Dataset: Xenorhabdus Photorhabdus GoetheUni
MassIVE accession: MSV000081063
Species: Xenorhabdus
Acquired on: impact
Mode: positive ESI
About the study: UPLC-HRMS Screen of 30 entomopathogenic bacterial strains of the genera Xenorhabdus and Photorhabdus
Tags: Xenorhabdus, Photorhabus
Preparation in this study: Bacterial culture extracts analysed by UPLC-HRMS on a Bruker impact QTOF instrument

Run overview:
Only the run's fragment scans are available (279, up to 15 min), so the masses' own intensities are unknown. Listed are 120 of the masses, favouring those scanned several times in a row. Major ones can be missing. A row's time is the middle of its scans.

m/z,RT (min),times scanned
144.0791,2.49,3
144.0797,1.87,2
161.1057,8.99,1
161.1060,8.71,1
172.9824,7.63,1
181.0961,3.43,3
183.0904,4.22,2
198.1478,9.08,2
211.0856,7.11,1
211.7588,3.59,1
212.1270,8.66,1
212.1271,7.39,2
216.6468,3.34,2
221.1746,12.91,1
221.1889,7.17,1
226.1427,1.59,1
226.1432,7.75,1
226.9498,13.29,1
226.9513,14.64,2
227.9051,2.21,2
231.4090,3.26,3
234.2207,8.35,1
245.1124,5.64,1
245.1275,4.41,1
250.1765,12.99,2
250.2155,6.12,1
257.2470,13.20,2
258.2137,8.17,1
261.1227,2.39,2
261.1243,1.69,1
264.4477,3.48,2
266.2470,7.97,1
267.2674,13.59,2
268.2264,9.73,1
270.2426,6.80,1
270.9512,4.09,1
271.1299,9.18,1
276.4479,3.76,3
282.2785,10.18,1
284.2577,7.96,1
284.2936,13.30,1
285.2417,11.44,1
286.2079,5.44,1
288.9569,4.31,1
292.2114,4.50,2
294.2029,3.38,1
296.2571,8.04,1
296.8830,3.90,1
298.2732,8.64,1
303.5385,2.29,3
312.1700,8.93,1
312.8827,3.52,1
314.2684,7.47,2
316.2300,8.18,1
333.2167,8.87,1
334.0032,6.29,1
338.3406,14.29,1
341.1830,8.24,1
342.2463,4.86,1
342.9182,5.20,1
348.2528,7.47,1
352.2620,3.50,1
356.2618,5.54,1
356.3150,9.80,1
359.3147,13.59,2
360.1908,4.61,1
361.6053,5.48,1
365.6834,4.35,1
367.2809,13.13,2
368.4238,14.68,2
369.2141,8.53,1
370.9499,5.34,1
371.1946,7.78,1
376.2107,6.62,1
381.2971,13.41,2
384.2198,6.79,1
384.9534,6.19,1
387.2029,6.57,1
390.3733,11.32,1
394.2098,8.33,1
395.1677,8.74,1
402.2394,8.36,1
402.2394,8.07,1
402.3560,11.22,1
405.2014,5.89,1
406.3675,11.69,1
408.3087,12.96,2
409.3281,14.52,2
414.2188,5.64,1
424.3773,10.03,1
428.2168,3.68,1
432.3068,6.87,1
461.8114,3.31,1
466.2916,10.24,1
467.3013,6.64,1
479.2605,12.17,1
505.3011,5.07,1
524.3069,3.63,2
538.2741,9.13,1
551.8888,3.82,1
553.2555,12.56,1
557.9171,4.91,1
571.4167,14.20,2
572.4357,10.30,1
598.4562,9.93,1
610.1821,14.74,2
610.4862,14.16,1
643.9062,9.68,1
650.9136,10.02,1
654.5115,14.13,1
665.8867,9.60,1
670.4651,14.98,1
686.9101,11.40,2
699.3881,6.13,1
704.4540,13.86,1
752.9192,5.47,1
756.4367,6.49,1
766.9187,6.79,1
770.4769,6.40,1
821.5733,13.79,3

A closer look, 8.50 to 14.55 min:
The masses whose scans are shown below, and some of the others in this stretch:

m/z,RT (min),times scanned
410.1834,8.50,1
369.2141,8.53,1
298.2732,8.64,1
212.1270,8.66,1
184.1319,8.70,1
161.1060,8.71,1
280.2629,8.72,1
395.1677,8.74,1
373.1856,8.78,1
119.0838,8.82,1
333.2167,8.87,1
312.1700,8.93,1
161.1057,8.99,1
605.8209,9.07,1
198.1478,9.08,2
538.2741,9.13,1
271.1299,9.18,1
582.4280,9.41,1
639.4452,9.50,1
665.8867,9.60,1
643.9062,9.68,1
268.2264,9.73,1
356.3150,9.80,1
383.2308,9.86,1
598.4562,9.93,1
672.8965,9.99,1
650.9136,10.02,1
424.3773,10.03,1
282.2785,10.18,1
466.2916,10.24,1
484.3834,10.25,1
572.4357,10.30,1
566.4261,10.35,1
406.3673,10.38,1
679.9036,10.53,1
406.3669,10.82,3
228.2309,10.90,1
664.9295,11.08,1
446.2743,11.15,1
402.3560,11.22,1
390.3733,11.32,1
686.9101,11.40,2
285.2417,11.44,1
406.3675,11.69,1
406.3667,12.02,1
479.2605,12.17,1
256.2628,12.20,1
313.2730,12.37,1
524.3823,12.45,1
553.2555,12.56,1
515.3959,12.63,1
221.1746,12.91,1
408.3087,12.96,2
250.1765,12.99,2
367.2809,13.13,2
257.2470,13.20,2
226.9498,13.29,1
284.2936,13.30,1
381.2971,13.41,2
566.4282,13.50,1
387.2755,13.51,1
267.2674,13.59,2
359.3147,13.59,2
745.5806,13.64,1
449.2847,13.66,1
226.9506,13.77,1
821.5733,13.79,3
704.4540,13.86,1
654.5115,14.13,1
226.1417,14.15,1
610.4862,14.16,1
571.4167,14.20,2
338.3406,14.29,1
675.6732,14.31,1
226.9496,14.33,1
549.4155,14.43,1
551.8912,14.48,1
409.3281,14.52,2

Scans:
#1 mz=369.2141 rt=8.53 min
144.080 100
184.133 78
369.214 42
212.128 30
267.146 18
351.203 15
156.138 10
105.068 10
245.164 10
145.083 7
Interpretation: [M+Na]+ of C20H30N2O3; best candidate, uncertain: Nevaltophin A, CCC(C)C(=O)C(=O)N(C)C(C(=O)NCCc1ccccc1)C(C)C. This ion alone may not settle the call. (p = 0.61).
Peak formulas, by exact mass: 369.214 C20H30N2NaO3+ (precursor) | 351.203 C20H28N2NaO2+ (loss of H2O) | 245.164 C15H21N2O+ | 212.128 C11H18NO3+ | 184.133 C10H18NO2+ | 156.138 C9H18NO+ | 144.080 C10H10N+

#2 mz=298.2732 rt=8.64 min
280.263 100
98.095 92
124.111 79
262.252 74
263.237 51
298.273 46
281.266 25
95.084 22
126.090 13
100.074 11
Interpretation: Ion C18H36NO2+, likely [M+H]+ of C18H35NO2; structure open. (p = 0.96).
Ranked candidates for C18H35NO2 [M+H]+: 0.07 Streptoaminal-9n, CCCCCCCCCC1CC(O)CC2(CCCCN2)O1 | 0.05 Streptoaminal-9i, CC(C)CCCCCCC1CC(O)CC2(CCCCN2)O1 | 0.88 none of these
Peak formulas, by exact mass: 298.273 C18H36NO2+ (precursor) | 280.263 C18H34NO+ (loss of H2O) | 263.237 C18H31O+ (loss of H2O + NH3) | 262.252 C18H32N+ (loss of 2 H2O) | 126.090 C7H12NO+ | 124.111 C8H14N+ | 100.074 C5H10NO+ | 98.095 C6H12N+ | 95.084 C7H11+

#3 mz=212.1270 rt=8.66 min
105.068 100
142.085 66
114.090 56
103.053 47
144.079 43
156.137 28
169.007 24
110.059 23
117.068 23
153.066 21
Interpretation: Ion formula probably C11H18NO3+. (p = 0.86).
Peak formulas, by exact mass: 156.137 C9H18NO+ (loss of C2O2) | 144.079 C10H10N+ | 142.085 C7H12NO2+ (loss of C4H6O) | 117.068 C9H9+ | 114.090 C6H12NO+ (loss of C5H6O2) | 110.059 C6H8NO+ | 105.068 C8H9+ | 103.053 C8H7+

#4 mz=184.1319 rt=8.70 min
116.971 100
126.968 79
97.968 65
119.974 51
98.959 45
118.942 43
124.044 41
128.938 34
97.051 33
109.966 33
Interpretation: Ion formula probably C10H18NO2+. Some main peaks are unassigned, so the spectrum may be mixed.

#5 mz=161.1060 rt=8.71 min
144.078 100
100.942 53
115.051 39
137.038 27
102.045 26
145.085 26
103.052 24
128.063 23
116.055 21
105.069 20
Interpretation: Ion C10H13N2+, likely [M+H]+ of C10H12N2; structure open. Some main peaks are unassigned, so the spectrum may be mixed.

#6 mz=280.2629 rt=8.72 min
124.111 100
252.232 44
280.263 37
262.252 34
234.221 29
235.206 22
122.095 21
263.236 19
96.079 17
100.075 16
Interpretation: Appears at about the same time as scan 2, and the two masses fit one molecule, C18H35NO2, as [M+H]+ there and [M+H-H2O]+ here. So this ion is probably C18H34NO+.
Peak formulas, by exact mass: 280.263 C18H34NO+ (precursor) | 263.236 C18H31O+ (loss of NH3) | 262.252 C18H32N+ (loss of H2O) | 252.232 C16H30NO+ (loss of C2H4) | 235.206 C16H27O+ (loss of C2H7N) | 234.221 C16H28N+ (loss of C2H6O) | 124.111 C8H14N+ | 122.095 C8H12N+ | 100.075 C5H10NO+ | 96.079 C6H10N+

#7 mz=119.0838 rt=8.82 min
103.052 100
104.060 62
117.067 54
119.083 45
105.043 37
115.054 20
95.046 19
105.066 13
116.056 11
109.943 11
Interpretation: Ion formula probably C9H11+.

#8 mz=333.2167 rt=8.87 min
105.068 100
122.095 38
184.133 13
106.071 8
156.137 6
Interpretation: Ion C19H29N2O3+, likely [M+H]+ of C19H28N2O3; structure open. (p = 0.92).
Peak formulas, by exact mass: 184.133 C10H18NO2+ | 156.137 C9H18NO+ | 122.095 C8H12N+ | 105.068 C8H9+

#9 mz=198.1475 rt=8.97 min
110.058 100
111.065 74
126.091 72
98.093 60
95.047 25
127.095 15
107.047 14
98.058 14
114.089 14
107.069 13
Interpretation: Ion C11H20NO2+, likely [M+H]+ of C11H19NO2; structure open. (p = 0.74).
Peak formulas, by exact mass: 126.091 C7H12NO+ (loss of C4H8O) | 114.089 C6H12NO+ (loss of C5H8O) | 110.058 C6H8NO+ (loss of C5H12O) | 107.047 C7H7O+ | 98.058 C5H8NO+ | 95.047 C6H7O+

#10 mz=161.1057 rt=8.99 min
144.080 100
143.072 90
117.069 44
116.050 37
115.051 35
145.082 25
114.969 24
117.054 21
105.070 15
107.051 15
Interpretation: Ion C10H13N2+, likely [M+H]+ of C10H12N2; structure open. (p = 0.83). Class: Indoles and derivatives. A better scan would help confirm this.
Ranked candidates for C10H12N2 [M+H]+: 0.19 Tryptamine, NCCc1c[nH]c2ccccc12 | 0.06 Anatabine, C1=CCC(c2cccnc2)NC1 | 0.04 (4-methyl-1H-indol-7-yl)methanamine, Cc1ccc(CN)c2[nH]ccc12 | 0.71 none of these
Peak formulas, by exact mass: 144.080 C10H10N+ (loss of NH3) | 117.069 C9H9+ (loss of CH4N2) | 116.050 C8H6N+ (loss of C2H7N) | 105.070 C8H9+ (loss of C2H4N2)

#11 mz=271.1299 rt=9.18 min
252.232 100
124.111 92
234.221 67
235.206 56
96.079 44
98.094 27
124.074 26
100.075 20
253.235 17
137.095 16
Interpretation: Fragments with one fitting formula: 98.094 C6H12N+.

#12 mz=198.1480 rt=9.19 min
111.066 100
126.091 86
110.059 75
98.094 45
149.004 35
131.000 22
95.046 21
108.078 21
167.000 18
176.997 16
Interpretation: Ion formula probably C11H20NO2+. (p = 0.89).
Peak formulas, by exact mass: 126.091 C7H12NO+ (loss of C4H8O) | 110.059 C6H8NO+ (loss of C5H12O) | 108.078 C7H10N+ (loss of C4H10O2) | 98.094 C6H12N+

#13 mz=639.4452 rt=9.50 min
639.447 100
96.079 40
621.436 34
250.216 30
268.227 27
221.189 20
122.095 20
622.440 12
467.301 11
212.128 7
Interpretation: Precursor loses H2O to 621.436. Ranked ion formulas (unconfirmed): C37H59N4O5+, score 0.15.

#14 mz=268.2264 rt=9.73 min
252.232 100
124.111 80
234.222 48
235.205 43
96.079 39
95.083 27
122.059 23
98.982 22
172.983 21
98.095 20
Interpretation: Composition C16H30NO2+; not identified further.

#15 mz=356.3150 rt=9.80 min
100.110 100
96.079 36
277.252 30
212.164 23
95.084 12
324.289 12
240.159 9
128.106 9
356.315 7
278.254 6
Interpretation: Ion C21H42NO3+, likely [M+H]+ of C21H41NO3; structure open. (p = 0.70).
Ranked candidates for C21H41NO3 [M+H]+: 0.21 2-(tetradecanoylamino)heptanoic acid, CCCCCCCCCCCCCC(=O)NC(CCCCC)C(=O)O | 0.79 none of these
Peak formulas, by exact mass: 356.315 C21H42NO3+ (precursor) | 324.289 C20H38NO2+ (loss of CH4O) | 277.252 C19H33O+ | 212.164 C12H22NO2+ | 128.106 C7H14NO+ | 100.110 C6H14N+ | 96.079 C6H10N+ | 95.084 C7H11+

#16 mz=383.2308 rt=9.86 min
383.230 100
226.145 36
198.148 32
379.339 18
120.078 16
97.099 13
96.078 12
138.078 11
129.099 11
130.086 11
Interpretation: Fragments with one fitting formula: 97.099 C7H13+.

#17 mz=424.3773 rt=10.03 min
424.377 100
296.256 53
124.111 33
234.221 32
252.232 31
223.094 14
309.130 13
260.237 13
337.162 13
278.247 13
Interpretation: Composition C26H50NO3+; not identified further. (p = 0.92).
Peak formulas, by exact mass: 424.377 C26H50NO3+ (precursor) | 296.256 C18H34NO2+ | 278.247 C18H32NO+ | 252.232 C16H30NO+ | 234.221 C16H28N+ | 124.111 C8H14N+

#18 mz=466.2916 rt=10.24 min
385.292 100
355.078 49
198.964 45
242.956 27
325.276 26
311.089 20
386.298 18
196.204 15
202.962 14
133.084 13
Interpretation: Composition C22H45NO7P+; not identified further. A better scan would help confirm this.

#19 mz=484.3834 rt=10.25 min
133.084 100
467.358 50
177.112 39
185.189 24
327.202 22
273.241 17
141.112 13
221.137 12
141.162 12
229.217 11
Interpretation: Composition C24H54NO8+; not identified further. (p = 1.00). Class: Organooxygen compounds.
Peak formulas, by exact mass: 467.358 C24H51O8+ (loss of NH3) | 327.202 C14H31O8+ | 221.137 C10H21O5+ | 185.189 C12H25O+ | 141.162 C10H21+ | 133.084 C6H13O3+

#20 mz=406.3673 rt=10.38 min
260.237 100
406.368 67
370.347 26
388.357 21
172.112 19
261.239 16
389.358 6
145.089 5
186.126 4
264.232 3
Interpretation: Ion C26H48NO2+, likely [M+H]+ of C26H47NO2; structure open. (p = 0.70).
Peak formulas, by exact mass: 406.368 C26H48NO2+ (precursor) | 388.357 C26H46NO+ (loss of H2O) | 370.347 C26H44N+ (loss of 2 H2O) | 260.237 C18H30N+ | 172.112 C12H14N+

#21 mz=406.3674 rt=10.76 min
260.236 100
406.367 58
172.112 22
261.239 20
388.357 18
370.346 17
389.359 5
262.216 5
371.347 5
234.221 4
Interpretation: Ion C26H48NO2+, likely [M+H]+ of C26H47NO2; structure open. (p = 0.72).
Peak formulas, by exact mass: 406.367 C26H48NO2+ (precursor) | 388.357 C26H46NO+ (loss of H2O) | 370.346 C26H44N+ (loss of 2 H2O) | 262.216 C17H28NO+ | 260.236 C18H30N+ | 234.221 C16H28N+ | 172.112 C12H14N+

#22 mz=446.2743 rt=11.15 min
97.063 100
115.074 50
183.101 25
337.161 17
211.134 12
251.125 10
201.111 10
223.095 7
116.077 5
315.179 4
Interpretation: Ion C22H40NO8+, likely [M+NH4]+ of C22H36O8; structure open. This ion alone may not settle the call. (p = 0.86).
Peak formulas, by exact mass: 315.179 C16H27O6+ | 223.095 C12H15O4+ | 201.111 C10H17O4+ | 183.101 C10H15O3+ | 115.074 C6H11O2+ | 97.063 C6H9O+

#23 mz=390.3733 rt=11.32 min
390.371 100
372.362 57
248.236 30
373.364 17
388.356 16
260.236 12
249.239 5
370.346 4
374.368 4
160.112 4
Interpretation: Ion C26H48NO+, likely [M+H]+ of C26H47NO; structure open. (p = 0.74).
Peak formulas, by exact mass: 390.371 C26H48NO+ (precursor) | 372.362 C26H46N+ (loss of H2O) | 260.236 C18H30N+ | 248.236 C17H30N+ | 160.112 C11H14N+

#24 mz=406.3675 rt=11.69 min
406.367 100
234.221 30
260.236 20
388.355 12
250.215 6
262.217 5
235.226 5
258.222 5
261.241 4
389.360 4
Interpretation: Ion formula probably C26H48NO2+. (p = 0.63).
Peak formulas, by exact mass: 406.367 C26H48NO2+ (precursor) | 388.355 C26H46NO+ (loss of H2O) | 262.217 C17H28NO+ | 260.236 C18H30N+ | 250.215 C16H28NO+ | 234.221 C16H28N+

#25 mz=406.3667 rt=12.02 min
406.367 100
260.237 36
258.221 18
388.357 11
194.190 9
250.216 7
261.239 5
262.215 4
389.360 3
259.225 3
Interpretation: Ion formula probably C26H48NO2+. (p = 0.63).
Peak formulas, by exact mass: 406.367 C26H48NO2+ (precursor) | 388.357 C26H46NO+ (loss of H2O) | 262.215 C17H28NO+ | 260.237 C18H30N+ | 250.216 C16H28NO+ | 194.190 C13H24N+

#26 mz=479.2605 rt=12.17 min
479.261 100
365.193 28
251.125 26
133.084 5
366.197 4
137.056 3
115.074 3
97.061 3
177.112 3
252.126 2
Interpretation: Ion formula probably C24H40NaO8+. This ion alone may not settle the call. (p = 0.84).
Peak formulas, by exact mass: 479.261 C24H40NaO8+ (precursor) | 177.112 C8H17O4+ | 137.056 C6H10NaO2+ | 133.084 C6H13O3+ | 115.074 C6H11O2+ | 97.061 C4H10NaO+

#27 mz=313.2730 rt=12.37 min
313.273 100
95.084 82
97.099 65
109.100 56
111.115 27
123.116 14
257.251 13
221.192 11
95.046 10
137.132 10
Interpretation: Composition C19H37O3+; not identified further. (p = 1.00).
Peak formulas, by exact mass: 313.273 C19H37O3+ (precursor) | 137.132 C10H17+ | 123.116 C9H15+ | 111.115 C8H15+ | 109.100 C8H13+ | 97.099 C7H13+ | 95.084 C7H11+

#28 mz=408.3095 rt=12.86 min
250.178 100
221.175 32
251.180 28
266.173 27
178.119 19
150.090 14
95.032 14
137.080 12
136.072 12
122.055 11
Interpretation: Ranked ion formulas (unconfirmed): C24H42NO4+, score 0.74. Assuming C24H42NO4+: assigned product ions: 266.173 C15H24NO3+, 250.178 C15H24NO2+, 178.119 C11H16NO+, 150.090 C9H12NO+, 137.080 C5H13O4+, 95.032 C2H7O4+.

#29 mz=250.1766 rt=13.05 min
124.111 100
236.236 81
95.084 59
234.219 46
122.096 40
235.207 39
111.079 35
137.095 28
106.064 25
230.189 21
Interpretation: Composition C13H25NNaO2+; not identified further. This ion alone may not settle the call. (p = 0.97).
Peak formulas, by exact mass: 137.095 C9H13O+ | 124.111 C8H14N+ | 122.096 C8H12N+ | 106.064 C7H8N+ | 95.084 C7H11+

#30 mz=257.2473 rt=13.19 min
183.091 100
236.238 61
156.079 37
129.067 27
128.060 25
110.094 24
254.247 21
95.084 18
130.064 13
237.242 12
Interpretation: Ion formula probably C16H33O2+. A better scan would help confirm this. Some main peaks are unassigned, so the spectrum may be mixed.

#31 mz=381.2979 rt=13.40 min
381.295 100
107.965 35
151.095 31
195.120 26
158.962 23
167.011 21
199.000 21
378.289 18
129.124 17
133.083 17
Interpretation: Ion formula probably C21H42NaO4+. This ion alone may not settle the call. Some main peaks are unassigned, so the spectrum may be mixed.

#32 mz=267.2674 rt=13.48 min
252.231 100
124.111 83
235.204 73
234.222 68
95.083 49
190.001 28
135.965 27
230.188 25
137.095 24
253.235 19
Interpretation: Ion formula probably C18H35O+. A better scan would help confirm this. Some main peaks are unassigned, so the spectrum may be mixed.

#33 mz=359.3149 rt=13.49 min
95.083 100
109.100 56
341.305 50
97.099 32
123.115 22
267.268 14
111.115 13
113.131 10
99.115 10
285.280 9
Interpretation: Lipid MG 18:0 (C21H42O4, [M+H]+); chains and positions are not fixed. (p = 0.90).
Peak formulas, by exact mass: 341.305 C21H41O3+ (loss of H2O) | 267.268 C18H35O+ (loss of C3H8O3) | 123.115 C9H15+ | 113.131 C8H17+ | 111.115 C8H15+ | 109.100 C8H13+ | 99.115 C7H15+ | 97.099 C7H13+ | 95.083 C7H11+

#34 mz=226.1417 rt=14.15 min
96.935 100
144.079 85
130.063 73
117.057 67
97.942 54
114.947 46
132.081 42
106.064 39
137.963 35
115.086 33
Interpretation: Not annotated.

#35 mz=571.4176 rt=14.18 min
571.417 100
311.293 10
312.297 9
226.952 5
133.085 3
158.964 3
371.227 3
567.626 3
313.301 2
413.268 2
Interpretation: Ion C30H60NaO8+, likely [M+Na]+ of C30H60O8; structure open. (p = 0.72).
Ranked candidates for C30H60O8 [M+Na]+: 0.34 CCCCCCCCCCCCCCCCCC(=O)OCCOCCOCCOCCOCCOCCO | 0.66 none of these
Peak formulas, by exact mass: 571.417 C30H60NaO8+ (precursor) | 311.293 C20H39O2+

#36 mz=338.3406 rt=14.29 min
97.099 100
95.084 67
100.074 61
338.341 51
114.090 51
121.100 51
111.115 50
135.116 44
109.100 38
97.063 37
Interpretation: [M+H]+ of C22H43NO. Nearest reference: FA 22:1 amide; the fit is partial. Double-bond position and branching are not determined. (fatty acid amide).
Peak formulas, by exact mass: 338.341 C22H44NO+ (precursor) | 135.116 C10H15+ | 121.100 C9H13+ | 114.090 C6H12NO+ | 111.115 C8H15+ | 109.100 C8H13+ | 100.074 C5H10NO+ | 97.099 C7H13+ | 95.084 C7H11+

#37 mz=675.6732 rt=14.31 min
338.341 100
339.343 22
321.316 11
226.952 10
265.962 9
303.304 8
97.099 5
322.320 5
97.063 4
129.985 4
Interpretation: Elutes with scan 36, and together they fit one molecule, C22H43NO, as [M+H]+ there and [2M+H]+ here. That would make the ion C44H87N2O2+.
Peak formulas, by exact mass: 338.341 C22H44NO+ | 303.304 C22H39+ | 97.099 C7H13+

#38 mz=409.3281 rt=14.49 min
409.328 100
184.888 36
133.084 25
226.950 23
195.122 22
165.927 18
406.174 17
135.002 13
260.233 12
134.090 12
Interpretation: Ion formula probably C23H46NaO4+. This ion alone may not settle the call.

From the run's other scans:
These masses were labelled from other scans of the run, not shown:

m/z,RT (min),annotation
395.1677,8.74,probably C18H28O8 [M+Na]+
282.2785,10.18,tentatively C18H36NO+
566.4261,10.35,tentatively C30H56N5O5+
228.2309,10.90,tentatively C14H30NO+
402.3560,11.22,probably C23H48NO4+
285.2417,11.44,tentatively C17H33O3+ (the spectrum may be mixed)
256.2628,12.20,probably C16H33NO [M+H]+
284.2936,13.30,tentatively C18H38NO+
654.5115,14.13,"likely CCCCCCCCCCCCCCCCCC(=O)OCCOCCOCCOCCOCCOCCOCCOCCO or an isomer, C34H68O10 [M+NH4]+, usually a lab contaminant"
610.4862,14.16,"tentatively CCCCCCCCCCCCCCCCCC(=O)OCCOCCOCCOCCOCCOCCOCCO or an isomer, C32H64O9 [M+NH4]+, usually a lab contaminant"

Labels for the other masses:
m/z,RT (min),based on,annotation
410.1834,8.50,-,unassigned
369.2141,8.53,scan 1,"tentatively Nevaltophin A, C20H30N2O3 [M+Na]+"
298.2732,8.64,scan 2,probably C18H35NO2 [M+H]+
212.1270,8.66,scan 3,tentatively C11H18NO3+
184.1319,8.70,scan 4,tentatively C10H18NO2+ (the spectrum may be mixed)
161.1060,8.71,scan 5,probably C10H12N2 [M+H]+ (the spectrum may be mixed)
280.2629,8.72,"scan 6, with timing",probably [M+H-H2O]+ of the molecule that gives 298.2732 (C18H35NO2)
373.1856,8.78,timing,probably [M+H]+ of the molecule that gives 395.1677 (C18H28O8)
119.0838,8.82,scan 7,tentatively C9H11+
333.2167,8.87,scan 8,probably C19H28N2O3 [M+H]+
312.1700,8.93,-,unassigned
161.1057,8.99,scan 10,probably C10H12N2 [M+H]+
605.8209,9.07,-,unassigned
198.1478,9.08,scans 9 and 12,probably C11H19NO2 [M+H]+
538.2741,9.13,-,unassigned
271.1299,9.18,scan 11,unassigned
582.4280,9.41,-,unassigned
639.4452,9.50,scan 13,unassigned
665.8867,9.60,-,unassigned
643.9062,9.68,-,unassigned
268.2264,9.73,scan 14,probably C16H30NO2+
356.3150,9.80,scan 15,probably C21H41NO3 [M+H]+
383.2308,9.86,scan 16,unassigned
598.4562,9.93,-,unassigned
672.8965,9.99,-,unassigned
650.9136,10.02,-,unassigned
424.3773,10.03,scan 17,C26H50NO3+
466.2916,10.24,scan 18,probably C22H45NO7P+
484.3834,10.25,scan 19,C24H54NO8+
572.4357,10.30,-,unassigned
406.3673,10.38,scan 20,probably C26H47NO2 [M+H]+
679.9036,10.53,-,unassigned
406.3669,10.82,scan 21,probably C26H47NO2 [M+H]+
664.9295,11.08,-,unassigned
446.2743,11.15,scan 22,probably C22H36O8 [M+NH4]+
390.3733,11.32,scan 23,probably C26H47NO [M+H]+
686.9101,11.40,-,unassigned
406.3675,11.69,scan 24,tentatively C26H48NO2+
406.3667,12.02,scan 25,tentatively C26H48NO2+
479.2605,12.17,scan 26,tentatively C24H40NaO8+
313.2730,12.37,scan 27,C19H37O3+
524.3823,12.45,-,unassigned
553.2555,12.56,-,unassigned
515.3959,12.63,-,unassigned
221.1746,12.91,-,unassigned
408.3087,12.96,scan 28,unassigned
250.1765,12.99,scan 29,probably C13H25NNaO2+
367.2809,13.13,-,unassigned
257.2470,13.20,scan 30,tentatively C16H33O2+ (the spectrum may be mixed)
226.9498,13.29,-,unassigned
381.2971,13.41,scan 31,tentatively C21H42NaO4+ (the spectrum may be mixed)
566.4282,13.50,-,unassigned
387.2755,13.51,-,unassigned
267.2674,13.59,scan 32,tentatively C18H35O+ (the spectrum may be mixed)
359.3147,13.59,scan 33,"MG 18:0, C21H42O4 [M+H]+"
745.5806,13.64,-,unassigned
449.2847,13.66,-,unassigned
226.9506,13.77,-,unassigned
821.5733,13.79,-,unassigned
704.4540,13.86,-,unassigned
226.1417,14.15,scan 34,unassigned
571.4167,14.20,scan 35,probably C30H60O8 [M+Na]+
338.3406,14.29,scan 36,"tentatively FA 22:1 amide or an isomer, C22H43NO [M+H]+, usually a lab contaminant"
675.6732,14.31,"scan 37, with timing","probably [2M+H]+ of the molecule that gives 338.3406 (tentatively FA 22:1 amide or an isomer), usually a lab contaminant"
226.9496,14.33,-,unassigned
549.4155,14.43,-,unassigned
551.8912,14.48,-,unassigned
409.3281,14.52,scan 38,tentatively C23H46NaO4+

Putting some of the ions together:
- At 8.64 min, 2 masses probably come from one molecule, C18H35NO2: 298.2732 [M+H]+ and 280.2629 [M+H-H2O]+.
- At 8.74 min, 2 masses probably come from one molecule, C18H28O8: 395.1677 [M+Na]+ and 373.1856 [M+H]+.
- At 14.29 min, 2 masses probably come from one molecule, tentatively FA 22:1 amide or an isomer (C22H43NO), usually a lab contaminant: 338.3406 [M+H]+ and 675.6732 [2M+H]+.